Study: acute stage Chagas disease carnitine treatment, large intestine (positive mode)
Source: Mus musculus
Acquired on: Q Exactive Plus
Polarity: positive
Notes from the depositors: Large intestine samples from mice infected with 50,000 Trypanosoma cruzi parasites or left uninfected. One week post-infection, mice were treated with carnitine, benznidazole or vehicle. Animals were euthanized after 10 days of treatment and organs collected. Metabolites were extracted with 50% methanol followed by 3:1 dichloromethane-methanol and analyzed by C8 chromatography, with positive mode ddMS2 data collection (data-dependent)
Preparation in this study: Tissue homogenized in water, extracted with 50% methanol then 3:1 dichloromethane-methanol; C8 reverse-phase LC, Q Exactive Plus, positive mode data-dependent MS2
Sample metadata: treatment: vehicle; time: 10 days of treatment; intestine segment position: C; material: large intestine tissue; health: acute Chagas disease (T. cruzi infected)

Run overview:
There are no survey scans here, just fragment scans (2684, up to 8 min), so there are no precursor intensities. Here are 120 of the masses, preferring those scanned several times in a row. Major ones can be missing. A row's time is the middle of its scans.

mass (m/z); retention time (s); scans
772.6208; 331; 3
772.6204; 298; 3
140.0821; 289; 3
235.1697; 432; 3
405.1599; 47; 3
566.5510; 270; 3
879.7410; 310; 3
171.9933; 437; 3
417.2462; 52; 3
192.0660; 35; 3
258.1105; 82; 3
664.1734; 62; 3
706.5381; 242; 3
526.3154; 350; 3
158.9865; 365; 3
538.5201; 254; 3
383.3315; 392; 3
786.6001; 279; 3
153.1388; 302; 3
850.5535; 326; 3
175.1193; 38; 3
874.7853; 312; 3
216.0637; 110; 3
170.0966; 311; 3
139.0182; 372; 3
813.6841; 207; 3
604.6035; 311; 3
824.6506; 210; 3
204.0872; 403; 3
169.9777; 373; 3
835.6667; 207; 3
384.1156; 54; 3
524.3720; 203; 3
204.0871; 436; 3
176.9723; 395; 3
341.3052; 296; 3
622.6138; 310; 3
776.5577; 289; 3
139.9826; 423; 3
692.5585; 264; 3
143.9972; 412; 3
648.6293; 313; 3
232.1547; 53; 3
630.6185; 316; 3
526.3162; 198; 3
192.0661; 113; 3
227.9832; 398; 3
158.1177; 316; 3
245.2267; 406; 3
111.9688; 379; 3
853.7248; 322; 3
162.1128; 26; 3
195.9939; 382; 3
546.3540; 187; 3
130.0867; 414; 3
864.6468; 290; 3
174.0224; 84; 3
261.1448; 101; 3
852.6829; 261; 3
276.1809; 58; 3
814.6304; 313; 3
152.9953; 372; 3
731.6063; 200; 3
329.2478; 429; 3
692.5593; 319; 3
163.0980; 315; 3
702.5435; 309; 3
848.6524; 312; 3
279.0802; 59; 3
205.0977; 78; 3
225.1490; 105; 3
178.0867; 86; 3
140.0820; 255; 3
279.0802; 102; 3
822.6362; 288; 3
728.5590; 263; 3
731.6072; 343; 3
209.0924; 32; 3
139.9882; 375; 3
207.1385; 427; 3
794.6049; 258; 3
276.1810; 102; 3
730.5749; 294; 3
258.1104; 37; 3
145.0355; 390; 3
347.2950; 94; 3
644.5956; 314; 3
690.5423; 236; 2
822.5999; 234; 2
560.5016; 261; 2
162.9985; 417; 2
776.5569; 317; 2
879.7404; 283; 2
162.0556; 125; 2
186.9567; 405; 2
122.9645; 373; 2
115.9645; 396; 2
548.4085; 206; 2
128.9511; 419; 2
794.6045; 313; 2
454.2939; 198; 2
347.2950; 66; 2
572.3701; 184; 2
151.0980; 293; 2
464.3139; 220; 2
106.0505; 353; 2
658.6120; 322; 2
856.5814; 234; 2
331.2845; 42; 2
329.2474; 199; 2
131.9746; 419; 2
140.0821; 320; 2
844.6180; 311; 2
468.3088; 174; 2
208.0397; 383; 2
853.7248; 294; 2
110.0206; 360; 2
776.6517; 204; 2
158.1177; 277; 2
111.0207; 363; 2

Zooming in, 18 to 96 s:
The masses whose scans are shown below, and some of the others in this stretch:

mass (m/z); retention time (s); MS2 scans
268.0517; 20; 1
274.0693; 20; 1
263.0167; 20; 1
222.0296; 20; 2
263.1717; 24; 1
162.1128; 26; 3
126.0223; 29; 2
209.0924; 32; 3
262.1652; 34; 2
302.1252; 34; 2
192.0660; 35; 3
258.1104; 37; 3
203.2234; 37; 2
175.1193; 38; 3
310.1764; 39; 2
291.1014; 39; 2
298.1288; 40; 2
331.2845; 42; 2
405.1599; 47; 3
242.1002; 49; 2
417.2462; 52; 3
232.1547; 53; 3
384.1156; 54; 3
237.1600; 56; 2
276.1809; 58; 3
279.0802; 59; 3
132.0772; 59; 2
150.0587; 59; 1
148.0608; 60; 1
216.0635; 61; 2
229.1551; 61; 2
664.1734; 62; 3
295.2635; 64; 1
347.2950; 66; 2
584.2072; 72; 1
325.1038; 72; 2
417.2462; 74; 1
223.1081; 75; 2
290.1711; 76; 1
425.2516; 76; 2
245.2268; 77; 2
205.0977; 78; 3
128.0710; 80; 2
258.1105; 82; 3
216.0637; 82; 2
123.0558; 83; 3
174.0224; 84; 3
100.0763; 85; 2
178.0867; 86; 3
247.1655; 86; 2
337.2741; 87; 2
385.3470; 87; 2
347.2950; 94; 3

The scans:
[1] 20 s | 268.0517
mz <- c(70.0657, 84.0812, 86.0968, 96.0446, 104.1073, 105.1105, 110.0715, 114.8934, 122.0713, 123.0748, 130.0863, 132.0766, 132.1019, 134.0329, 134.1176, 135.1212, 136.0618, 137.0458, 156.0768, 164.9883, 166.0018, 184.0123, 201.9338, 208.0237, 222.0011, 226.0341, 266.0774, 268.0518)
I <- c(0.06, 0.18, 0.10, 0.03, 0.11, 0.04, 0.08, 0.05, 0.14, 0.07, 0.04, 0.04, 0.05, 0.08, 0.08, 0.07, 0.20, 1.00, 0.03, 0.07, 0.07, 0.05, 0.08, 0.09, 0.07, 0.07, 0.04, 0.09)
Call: Low-mass fragments fit 122.0713 C6H8N3+, 110.0715 C5H8N3+.

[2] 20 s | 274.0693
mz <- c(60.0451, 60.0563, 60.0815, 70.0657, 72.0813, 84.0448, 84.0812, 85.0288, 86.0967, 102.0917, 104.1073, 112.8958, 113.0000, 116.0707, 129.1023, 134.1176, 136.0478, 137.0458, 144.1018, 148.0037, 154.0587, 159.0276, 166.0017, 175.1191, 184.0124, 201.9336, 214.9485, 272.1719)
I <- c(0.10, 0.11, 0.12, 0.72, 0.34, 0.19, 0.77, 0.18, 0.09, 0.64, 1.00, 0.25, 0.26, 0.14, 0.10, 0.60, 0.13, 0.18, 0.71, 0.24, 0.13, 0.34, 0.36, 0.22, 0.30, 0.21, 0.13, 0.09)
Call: Formula candidates: C7H17NO8P+, score 0.20. Low-mass fragments fit 134.1176 C6H16NO2+, 116.0707 C5H10NO2+, 104.1073 C5H14NO+, 102.0917 C5H12NO+, 86.0967 C5H12N+, 85.0288 C4H5O2+, 84.0812 C5H10N+, 84.0448 C4H6NO+, 72.0813 C4H10N+, 70.0657 C4H8N+, 60.0815 C3H10N+, 60.0451 C2H6NO+. Possible markers: 104.1073 (choline), 85.0288 (the acylcarnitine marker), 84.0812 (lysine or pipecolate immonium).

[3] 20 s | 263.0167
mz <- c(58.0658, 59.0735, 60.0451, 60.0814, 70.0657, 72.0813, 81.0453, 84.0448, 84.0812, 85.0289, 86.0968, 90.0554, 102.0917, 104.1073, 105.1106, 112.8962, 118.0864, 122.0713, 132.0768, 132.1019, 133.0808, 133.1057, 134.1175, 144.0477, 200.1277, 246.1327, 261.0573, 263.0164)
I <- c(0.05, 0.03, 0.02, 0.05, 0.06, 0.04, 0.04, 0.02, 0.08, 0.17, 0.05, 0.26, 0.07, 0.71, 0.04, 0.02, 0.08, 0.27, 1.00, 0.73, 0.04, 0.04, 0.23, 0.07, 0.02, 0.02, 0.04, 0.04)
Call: Low-mass fragments fit 85.0289 C4H5O2+, 58.0658 C3H8N+. Possible markers: 85.0289 (the acylcarnitine marker).

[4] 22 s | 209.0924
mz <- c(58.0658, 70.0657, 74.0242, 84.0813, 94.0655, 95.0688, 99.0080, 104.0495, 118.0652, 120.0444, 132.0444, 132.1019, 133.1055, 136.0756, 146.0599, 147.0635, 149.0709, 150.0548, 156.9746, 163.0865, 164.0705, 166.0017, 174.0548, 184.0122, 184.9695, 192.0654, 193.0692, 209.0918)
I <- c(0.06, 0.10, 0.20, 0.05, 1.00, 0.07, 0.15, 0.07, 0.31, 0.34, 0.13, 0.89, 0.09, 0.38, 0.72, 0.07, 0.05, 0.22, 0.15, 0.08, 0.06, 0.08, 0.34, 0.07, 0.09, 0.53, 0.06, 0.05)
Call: [M+H]+ of C10H12N2O3, probably Kynurenine, Nc1ccccc1C(=O)CC(N)C(=O)O. (p = 0.88).
Fragment ions: 58.0658 C3H8N+; 70.0657 C4H8N+; 74.0242 C2H4NO2+; 84.0813 C5H10N+; 94.0655 C6H8N+ (piece *c1ccccc1N); 99.0080 C4H3O3+; 104.0495 C7H6N+; 118.0652 C8H8N+; 120.0444 C7H6NO+ (piece *C(=O)c1ccccc1N); 132.0444 C8H6NO+; 136.0756 C8H10NO+ (piece *CC(=O)c1ccccc1N); 146.0599 C9H8NO+; 149.0709 C8H9N2O+; 150.0548 C8H8NO2+; 163.0865 C9H11N2O+; 164.0705 C9H10NO2+; 174.0548 C10H8NO2+; 192.0654 C10H10NO3+; 209.0918 precursor
Candidates for C10H12N2O3 [M+H]+, with the chance of each: Kynurenine, Nc1ccccc1C(=O)CC(N)C(=O)O, p=88%; something else, p=12%

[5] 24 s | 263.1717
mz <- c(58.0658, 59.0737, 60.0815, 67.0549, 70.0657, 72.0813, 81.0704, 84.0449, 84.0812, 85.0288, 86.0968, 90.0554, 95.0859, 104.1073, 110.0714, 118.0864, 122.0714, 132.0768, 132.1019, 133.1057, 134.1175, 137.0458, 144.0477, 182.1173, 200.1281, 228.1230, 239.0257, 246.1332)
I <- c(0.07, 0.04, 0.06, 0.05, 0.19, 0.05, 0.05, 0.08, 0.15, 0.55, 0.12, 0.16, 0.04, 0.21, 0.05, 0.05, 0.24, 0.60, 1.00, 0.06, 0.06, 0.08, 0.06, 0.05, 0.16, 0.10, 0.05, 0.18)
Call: Ion formula probably C10H23N4O4+. This ion alone may not settle the call. (p = 0.82).
Fragment ions: 58.0658 C3H8N+; 60.0815 C3H10N+; 67.0549 C5H7+; 70.0657 C4H8N+; 72.0813 C4H10N+; 81.0704 C6H9+; 84.0449 C4H6NO+; 84.0812 C5H10N+; 85.0288 C4H5O2+; 86.0968 C5H12N+; 90.0554 C3H8NO2+; 95.0859 C7H11+; 104.1073 C5H14NO+; 110.0714 C5H8N3+; 118.0864 C5H12NO2+; 122.0714 C6H8N3+; 132.0768 C4H10N3O2+; 132.1019 C6H14NO2+; 134.1175 C6H16NO2+; 137.0458 C5H5N4O+

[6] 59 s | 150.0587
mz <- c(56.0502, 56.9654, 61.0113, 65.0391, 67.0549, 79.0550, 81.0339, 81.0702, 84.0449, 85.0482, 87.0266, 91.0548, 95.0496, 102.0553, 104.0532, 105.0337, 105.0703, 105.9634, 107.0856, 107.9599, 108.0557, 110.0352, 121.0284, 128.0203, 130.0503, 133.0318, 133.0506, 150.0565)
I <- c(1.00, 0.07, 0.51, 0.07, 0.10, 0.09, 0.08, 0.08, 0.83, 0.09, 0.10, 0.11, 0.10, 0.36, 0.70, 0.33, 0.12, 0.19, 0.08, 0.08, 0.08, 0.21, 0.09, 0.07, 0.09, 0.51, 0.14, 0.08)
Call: Tentative: Methionine (C5H11NO2S, [M+H]+), CSCCC(N)C(=O)O, or a close isomer.
Fragment ions: 56.0502 C3H6N+; 61.0113 C2H5S+; 84.0449 C4H6NO+; 87.0266 C4H7S+; 102.0553 C4H8NO2+; 104.0532 C4H10NS+; 133.0318 C5H9O2S+

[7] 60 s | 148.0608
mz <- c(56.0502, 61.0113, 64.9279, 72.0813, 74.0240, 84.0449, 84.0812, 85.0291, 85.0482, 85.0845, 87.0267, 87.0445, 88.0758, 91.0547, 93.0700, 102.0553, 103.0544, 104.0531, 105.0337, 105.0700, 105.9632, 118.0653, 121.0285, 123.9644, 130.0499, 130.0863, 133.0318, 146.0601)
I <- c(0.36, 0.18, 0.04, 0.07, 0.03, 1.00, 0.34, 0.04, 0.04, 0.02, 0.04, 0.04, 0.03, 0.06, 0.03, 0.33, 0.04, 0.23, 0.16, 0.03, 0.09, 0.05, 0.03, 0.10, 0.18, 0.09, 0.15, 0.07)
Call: C5H9NO4, seen as [M+H]+; assigned to glutamic acid, NC(CCC(=O)O)C(=O)O. (p = 0.94).
Fragment ions: 56.0502 C3H6N+; 84.0449 C4H6NO+; 87.0445 C4H7O2+; 102.0553 C4H8NO2+; 130.0499 C5H8NO3+
Candidates for C5H9NO4 [M+H]+, with the chance of each: glutamic acid, NC(CCC(=O)O)C(=O)O, p=94%; something else, p=6%

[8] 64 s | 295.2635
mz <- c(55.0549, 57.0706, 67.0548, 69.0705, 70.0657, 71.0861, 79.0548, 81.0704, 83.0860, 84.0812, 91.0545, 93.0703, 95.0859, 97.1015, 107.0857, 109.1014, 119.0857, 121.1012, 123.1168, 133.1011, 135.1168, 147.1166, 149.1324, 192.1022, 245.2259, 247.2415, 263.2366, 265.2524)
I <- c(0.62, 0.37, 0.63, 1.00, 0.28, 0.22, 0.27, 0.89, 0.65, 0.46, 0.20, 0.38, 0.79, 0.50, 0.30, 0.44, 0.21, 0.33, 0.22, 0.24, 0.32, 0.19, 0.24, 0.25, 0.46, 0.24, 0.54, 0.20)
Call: Lipid FA 18:1;O methyl ester (C19H36O3, [M+H-H2O]+), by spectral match. The places of the oxygens and of any double bond are not determined.
Fragment ions: 55.0549 C4H7+; 57.0706 C4H9+; 67.0548 C5H7+; 69.0705 C5H9+; 71.0861 C5H11+; 79.0548 C6H7+; 81.0704 C6H9+; 83.0860 C6H11+; 91.0545 C7H7+; 93.0703 C7H9+; 95.0859 C7H11+; 97.1015 C7H13+; 107.0857 C8H11+; 109.1014 C8H13+; 119.0857 C9H11+; 121.1012 C9H13+; 123.1168 C9H15+; 133.1011 C10H13+; 135.1168 C10H15+; 147.1166 C11H15+; 149.1324 C11H17+; 245.2259 C18H29+; 263.2366 C18H31O+

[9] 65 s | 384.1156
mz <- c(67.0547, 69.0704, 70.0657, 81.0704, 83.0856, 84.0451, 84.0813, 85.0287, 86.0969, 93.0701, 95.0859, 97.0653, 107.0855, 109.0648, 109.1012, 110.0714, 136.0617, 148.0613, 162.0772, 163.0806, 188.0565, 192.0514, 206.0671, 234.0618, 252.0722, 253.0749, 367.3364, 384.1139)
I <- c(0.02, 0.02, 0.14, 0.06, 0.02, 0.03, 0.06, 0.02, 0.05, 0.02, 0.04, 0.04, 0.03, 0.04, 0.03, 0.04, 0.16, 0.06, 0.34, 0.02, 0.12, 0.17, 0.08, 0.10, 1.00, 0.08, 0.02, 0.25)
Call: Formula C14H17N5O8, ion [M+H]+. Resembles S-N6-succinyladenosine (O=C(O)CC(Nc1ncnc2c1ncn2C1OC(CO)C(O)C1O)C(=O)O) but not peak for peak; possibly an isomer.
Fragment ions: 85.0287 C4H5O2+; 384.1139 precursor

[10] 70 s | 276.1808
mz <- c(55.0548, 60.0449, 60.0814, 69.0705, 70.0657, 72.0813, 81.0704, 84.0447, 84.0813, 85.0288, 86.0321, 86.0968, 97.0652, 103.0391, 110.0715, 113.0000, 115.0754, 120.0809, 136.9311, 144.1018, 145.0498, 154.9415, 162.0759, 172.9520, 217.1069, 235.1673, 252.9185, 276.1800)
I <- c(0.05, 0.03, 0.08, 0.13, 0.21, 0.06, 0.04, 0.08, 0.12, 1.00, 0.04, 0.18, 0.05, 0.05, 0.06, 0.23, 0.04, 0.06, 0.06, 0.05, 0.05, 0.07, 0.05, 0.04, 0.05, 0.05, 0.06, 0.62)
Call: [M+H]+ of CAR 6:0;O, C13H25NO5 (rule-based lipid annotation).
Fragment ions: 55.0548 C4H7+; 60.0814 C3H10N+; 69.0705 C5H9+; 70.0657 C4H8N+; 72.0813 C4H10N+; 84.0447 C4H6NO+; 84.0813 C5H10N+; 85.0288 C4H5O2+; 86.0968 C5H12N+; 97.0652 C6H9O+; 103.0391 C4H7O3+; 115.0754 C6H11O2+; 120.0809 C8H10N+; 144.1018 C7H14NO2+; 145.0498 C6H9O4+; 162.0759 C6H12NO4+; 217.1069 C10H17O5+; 276.1800 precursor

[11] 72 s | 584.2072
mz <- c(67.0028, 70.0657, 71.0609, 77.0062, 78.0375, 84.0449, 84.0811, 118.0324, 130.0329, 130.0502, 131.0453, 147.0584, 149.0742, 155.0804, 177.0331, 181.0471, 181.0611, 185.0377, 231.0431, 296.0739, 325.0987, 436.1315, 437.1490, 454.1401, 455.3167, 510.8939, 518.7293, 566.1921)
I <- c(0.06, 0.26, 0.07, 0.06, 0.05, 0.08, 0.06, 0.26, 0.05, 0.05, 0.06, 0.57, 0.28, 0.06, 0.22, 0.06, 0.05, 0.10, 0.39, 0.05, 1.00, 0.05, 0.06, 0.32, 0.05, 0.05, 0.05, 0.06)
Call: C21H38N5O10S2+; most likely C21H37N5O10S2 as [M+H]+. No structure assigned. (p = 0.93).
Fragment ions: 70.0657 C4H8N+; 71.0609 C3H7N2+; 77.0062 C2H5OS+; 78.0375 C2H8NS+; 84.0449 C4H6NO+; 84.0811 C5H10N+; 118.0324 C4H8NOS+; 130.0329 C5H8NOS+; 130.0502 C5H8NO3+; 131.0453 C4H7N2O3+; 147.0584 C5H11N2OS+; 149.0742 C5H13N2OS+; 181.0471 C5H13N2OS2+; 181.0611 C8H9N2O3+; 185.0377 C7H9N2O2S+; 454.1401 C18H24N5O7S+
Candidates for C21H37N5O10S2 [M+H]+, with the chance of each: CC(C)(CO)C(O)C(=O)NCCC(=O)NCCSSCC(NC(=O)CCC(N)C(=O)O)C(=O)NCC(=O)O (in silico), p=23%; something else, p=77%

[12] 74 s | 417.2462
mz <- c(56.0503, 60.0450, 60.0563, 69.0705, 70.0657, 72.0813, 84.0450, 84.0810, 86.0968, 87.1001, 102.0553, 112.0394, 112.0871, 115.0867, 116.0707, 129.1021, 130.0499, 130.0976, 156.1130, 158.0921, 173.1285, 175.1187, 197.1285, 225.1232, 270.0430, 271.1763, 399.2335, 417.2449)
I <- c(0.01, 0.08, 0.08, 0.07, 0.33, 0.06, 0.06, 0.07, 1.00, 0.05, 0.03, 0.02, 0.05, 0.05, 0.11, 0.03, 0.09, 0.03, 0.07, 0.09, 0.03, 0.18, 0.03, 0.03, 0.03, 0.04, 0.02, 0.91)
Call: C17H33N6O6+; most likely C17H32N6O6 as [M+H]+. No structure assigned. (p = 0.99).
Fragment ions: 60.0450 C2H6NO+; 69.0705 C5H9+; 70.0657 C4H8N+; 72.0813 C4H10N+; 84.0450 C4H6NO+; 84.0810 C5H10N+; 86.0968 C5H12N+; 112.0871 C5H10N3+; 115.0867 C5H11N2O+; 116.0707 C5H10NO2+; 130.0499 C5H8NO3+; 156.1130 C7H14N3O+; 158.0921 C6H12N3O2+; 175.1187 C6H15N4O2+; 271.1763 C12H23N4O3+; 417.2449 precursor

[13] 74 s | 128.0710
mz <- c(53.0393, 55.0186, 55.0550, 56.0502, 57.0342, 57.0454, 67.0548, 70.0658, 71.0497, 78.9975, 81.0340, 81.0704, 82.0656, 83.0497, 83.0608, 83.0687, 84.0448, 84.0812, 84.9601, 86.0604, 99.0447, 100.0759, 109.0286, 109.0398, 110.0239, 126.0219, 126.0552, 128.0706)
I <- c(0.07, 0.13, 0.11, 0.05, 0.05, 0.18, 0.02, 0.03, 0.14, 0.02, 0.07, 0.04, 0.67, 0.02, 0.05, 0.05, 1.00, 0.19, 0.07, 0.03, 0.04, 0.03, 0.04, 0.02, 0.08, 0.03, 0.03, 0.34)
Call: Composition C6H10NO2+; not identified further. (p = 1.00).
Fragment ions: 53.0393 C4H5+; 55.0186 C3H3O+; 55.0550 C4H7+; 56.0502 C3H6N+; 57.0342 C3H5O+; 71.0497 C4H7O+; 81.0340 C5H5O+; 82.0656 C5H8N+; 84.0448 C4H6NO+; 84.0812 C5H10N+; 99.0447 C5H7O2+; 128.0706 precursor

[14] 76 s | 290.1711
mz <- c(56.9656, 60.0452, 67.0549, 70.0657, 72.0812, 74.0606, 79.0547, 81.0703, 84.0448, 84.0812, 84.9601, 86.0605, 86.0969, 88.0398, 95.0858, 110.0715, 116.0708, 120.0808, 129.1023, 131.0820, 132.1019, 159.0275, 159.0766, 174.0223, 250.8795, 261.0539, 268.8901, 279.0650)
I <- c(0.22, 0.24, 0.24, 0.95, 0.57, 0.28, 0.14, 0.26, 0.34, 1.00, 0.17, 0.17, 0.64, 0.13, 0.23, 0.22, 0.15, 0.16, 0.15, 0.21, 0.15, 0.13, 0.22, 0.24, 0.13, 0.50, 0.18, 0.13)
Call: C12H24N3O5+; most likely C12H23N3O5 as [M+H]+. No structure assigned. (p = 0.91).
Fragment ions: 60.0452 C2H6NO+; 67.0549 C5H7+; 70.0657 C4H8N+; 72.0812 C4H10N+; 74.0606 C3H8NO+; 79.0547 C6H7+; 81.0703 C6H9+; 84.0448 C4H6NO+; 84.0812 C5H10N+; 86.0605 C4H8NO+; 86.0969 C5H12N+; 88.0398 C3H6NO2+; 95.0858 C7H11+; 110.0715 C5H8N3+; 116.0708 C5H10NO2+; 120.0808 C8H10N+; 129.1023 C6H13N2O+; 131.0820 C5H11N2O2+; 132.1019 C6H14NO2+; 159.0275 C4H5N3O4+•; 159.0766 C6H11N2O3+

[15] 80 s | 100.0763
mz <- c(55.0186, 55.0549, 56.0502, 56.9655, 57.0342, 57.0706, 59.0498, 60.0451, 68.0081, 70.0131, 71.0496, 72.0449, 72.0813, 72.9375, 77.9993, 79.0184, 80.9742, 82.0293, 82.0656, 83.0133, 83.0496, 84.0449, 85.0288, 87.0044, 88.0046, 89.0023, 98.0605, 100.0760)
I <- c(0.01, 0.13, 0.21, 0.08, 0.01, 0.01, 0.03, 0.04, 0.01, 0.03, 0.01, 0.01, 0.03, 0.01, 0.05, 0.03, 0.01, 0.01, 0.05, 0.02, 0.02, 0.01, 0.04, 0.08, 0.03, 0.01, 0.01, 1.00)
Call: Composition C5H10NO+; not identified further. (p = 0.92).
Fragment ions: 55.0186 C3H3O+; 55.0549 C4H7+; 56.0502 C3H6N+; 57.0342 C3H5O+; 57.0706 C4H9+; 59.0498 C3H7O+; 60.0451 C2H6NO+; 71.0496 C4H7O+; 72.0449 C3H6NO+; 72.0813 C4H10N+; 82.0656 C5H8N+; 83.0496 C5H7O+; 84.0449 C4H6NO+; 100.0760 precursor
Candidates for C5H11NO2 [M+H-H2O]+, with the chance of each: 5-aminopentanoate, NCCCCC(=O)O, p=11%; something else, p=89%

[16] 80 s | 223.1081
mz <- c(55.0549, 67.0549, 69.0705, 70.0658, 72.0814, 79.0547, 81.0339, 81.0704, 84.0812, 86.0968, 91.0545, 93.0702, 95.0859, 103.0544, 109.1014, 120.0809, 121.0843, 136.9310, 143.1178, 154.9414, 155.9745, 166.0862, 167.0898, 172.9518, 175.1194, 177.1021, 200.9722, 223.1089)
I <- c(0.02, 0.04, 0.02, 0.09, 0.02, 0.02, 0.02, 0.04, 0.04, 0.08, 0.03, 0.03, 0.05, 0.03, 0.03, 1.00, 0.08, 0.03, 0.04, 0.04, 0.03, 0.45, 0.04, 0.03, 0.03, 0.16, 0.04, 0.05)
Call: [M+H]+ of C11H14N2O3. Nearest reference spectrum Glycyl-L-phenylalanine, N(C(=O)CN)C(Cc1ccccc1)C(=O)O; the fit is partial, so an isomer is as likely.
Fragment ions: 55.0549 C4H7+; 70.0658 C4H8N+; 72.0814 C4H10N+; 79.0547 C6H7+; 84.0812 C5H10N+; 86.0968 C5H12N+; 91.0545 C7H7+; 93.0702 C7H9+; 103.0544 C8H7+; 120.0809 C8H10N+; 166.0862 C9H12NO2+; 177.1021 C10H13N2O+; 223.1089 precursor

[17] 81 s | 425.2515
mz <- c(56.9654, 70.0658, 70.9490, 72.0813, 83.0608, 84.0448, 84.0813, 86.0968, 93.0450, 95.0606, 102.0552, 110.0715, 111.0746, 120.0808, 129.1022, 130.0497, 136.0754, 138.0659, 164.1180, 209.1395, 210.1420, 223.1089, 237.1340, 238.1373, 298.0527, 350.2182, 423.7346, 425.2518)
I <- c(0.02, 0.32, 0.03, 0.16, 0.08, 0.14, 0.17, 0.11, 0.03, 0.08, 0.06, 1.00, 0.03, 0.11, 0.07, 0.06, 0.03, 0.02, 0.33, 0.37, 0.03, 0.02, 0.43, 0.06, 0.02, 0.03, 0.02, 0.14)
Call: C19H33N6O5+; most likely C19H32N6O5 as [M+H]+. No structure assigned. (p = 0.93).
Fragment ions: 70.0658 C4H8N+; 72.0813 C4H10N+; 83.0608 C4H7N2+; 84.0448 C4H6NO+; 84.0813 C5H10N+; 86.0968 C5H12N+; 95.0606 C5H7N2+; 102.0552 C4H8NO2+; 110.0715 C5H8N3+; 120.0808 C8H10N+; 129.1022 C6H13N2O+; 130.0497 C5H8NO3+; 164.1180 C9H14N3+; 237.1340 C11H17N4O2+; 425.2518 precursor
Candidates for C19H32N6O5 [M+H]+, with the chance of each: CCC(C)C(NC(=O)C(NC(=O)C(N)Cc1cnc[nH]1)C(C)C)C(=O)NCC(=O)O (in silico), p=12%; CC(C)CC(NC(=O)C(NC(=O)C(N)Cc1cnc[nH]1)C(C)C)C(=O)NCC(=O)O (in silico), p=7%; something else, p=81%

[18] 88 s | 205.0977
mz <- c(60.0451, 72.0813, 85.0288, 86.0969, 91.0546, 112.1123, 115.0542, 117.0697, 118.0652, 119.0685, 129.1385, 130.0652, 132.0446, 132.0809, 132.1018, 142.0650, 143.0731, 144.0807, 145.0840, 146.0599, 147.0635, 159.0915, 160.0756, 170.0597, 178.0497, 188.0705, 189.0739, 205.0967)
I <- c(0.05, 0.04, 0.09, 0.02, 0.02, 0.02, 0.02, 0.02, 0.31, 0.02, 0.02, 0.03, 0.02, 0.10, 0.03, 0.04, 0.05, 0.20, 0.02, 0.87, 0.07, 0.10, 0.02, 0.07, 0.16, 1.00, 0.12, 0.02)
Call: C11H12N2O2, seen as [M+H]+. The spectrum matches Tryptophan, NC(Cc1c[nH]c2ccccc12)C(=O)O (MSI level 2).
Fragment ions: 91.0546 C7H7+; 115.0542 C9H7+; 117.0697 C9H9+; 118.0652 C8H8N+ (piece *c1c[nH]c2ccccc12); 130.0652 C9H8N+ indolylmethyl (quinolinium); 132.0809 C9H10N+ (piece *Cc1c[nH]c2ccccc12); 142.0650 C10H8N+; 144.0807 C10H10N+; 146.0599 C9H8NO+; 159.0915 C10H11N2+ tryptophan immonium; 160.0756 C10H10NO+; 170.0597 C11H8NO+; 188.0705 C11H10NO2+; 205.0967 precursor

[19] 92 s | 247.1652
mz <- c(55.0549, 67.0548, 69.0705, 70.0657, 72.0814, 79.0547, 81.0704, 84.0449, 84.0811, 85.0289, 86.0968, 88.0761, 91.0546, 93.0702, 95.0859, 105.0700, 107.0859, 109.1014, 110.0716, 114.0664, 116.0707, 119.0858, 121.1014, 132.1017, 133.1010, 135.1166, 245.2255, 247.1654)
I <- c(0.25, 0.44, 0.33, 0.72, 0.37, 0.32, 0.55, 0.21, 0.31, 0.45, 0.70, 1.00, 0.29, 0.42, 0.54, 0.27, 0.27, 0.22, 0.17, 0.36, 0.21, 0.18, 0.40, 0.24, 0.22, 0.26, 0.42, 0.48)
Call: Composition C11H23N2O4+; not identified further. This ion alone may not settle the call. (p = 0.92).
Fragment ions: 55.0549 C4H7+; 67.0548 C5H7+; 69.0705 C5H9+; 70.0657 C4H8N+; 72.0814 C4H10N+; 79.0547 C6H7+; 81.0704 C6H9+; 84.0449 C4H6NO+; 84.0811 C5H10N+; 85.0289 C4H5O2+; 86.0968 C5H12N+; 88.0761 C4H10NO+; 91.0546 C7H7+; 93.0702 C7H9+; 95.0859 C7H11+; 105.0700 C8H9+; 107.0859 C8H11+; 109.1014 C8H13+; 116.0707 C5H10NO2+; 119.0858 C9H11+; 121.1014 C9H13+; 132.1017 C6H14NO2+; 133.1010 C10H13+; 135.1166 C10H15+; 247.1654 precursor

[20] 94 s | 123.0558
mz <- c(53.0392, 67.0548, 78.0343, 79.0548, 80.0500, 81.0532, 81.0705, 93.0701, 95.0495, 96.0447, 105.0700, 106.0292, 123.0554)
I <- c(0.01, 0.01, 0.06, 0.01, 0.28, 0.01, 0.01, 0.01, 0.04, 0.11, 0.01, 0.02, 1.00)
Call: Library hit: Nicotinamide; C6H6N2O; [M+H]+; NC(=O)c1cccnc1. The spectrum does not separate it from Isonicotinamide (NC(=O)c1ccncc1).
Fragment ions: 53.0392 C4H5+; 78.0343 C5H4N+; 80.0500 C5H6N+; 96.0447 C5H6NO+; 106.0292 C6H4NO+; 123.0554 precursor

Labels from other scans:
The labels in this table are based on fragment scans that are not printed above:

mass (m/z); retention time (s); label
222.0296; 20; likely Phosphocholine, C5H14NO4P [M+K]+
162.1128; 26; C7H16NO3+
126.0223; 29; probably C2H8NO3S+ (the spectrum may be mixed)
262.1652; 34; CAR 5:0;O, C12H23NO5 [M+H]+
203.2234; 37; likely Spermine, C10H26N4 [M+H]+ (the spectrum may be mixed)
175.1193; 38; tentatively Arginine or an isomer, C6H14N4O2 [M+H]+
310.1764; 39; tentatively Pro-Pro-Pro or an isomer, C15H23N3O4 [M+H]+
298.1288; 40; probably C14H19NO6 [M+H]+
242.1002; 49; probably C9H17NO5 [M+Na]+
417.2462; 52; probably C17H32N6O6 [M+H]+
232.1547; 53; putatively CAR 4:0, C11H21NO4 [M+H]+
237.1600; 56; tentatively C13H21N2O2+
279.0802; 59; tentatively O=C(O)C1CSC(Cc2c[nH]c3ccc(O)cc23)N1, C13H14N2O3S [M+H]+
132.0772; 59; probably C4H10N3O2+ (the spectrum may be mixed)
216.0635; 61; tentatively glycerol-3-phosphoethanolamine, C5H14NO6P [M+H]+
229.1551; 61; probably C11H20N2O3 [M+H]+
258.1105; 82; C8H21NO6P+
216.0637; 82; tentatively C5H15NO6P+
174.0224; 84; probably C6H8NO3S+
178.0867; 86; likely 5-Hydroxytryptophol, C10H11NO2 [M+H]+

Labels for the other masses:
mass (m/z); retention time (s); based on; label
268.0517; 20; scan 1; no label
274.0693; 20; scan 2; no label
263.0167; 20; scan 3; no label
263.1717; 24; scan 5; tentatively C10H23N4O4+
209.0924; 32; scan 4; likely Kynurenine, C10H12N2O3 [M+H]+
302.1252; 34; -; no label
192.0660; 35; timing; probably [M+H-NH3]+ of the molecule that gives 209.0924 (likely Kynurenine)
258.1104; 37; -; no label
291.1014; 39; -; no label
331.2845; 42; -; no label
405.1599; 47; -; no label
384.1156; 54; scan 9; tentatively S-N6-succinyladenosine or an isomer, C14H17N5O8 [M+H]+
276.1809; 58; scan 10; CAR 6:0;O, C13H25NO5 [M+H]+
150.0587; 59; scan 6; tentatively Methionine or an isomer, C5H11NO2S [M+H]+
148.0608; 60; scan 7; glutamic acid, C5H9NO4 [M+H]+
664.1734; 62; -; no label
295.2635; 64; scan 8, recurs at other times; putatively FA 18:1;O methyl ester, C19H36O3 [M+H-H2O]+ (perhaps background, or a peak's tail)
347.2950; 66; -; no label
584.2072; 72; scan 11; probably C21H37N5O10S2 [M+H]+
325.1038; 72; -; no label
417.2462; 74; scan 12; probably C17H32N6O6 [M+H]+
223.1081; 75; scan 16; tentatively Glycyl-L-phenylalanine or an isomer, C11H14N2O3 [M+H]+
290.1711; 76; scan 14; probably C12H23N3O5 [M+H]+
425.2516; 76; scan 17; probably C19H32N6O5 [M+H]+
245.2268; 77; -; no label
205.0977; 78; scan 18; putatively Tryptophan, C11H12N2O2 [M+H]+
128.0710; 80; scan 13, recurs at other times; C6H10NO2+ (perhaps background, or a peak's tail)
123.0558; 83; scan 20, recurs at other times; putatively Nicotinamide or an isomer, C6H6N2O [M+H]+ (perhaps background, or a peak's tail)
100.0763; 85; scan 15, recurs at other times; C5H10NO+ (perhaps background, or a peak's tail)
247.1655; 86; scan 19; probably C11H23N2O4+
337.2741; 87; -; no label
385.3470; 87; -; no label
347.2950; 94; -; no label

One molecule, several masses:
- At 32 s, 2 masses probably come from one molecule, likely Kynurenine (C10H12N2O3): 209.0924 [M+H]+ and 192.0660 [M+H-NH3]+.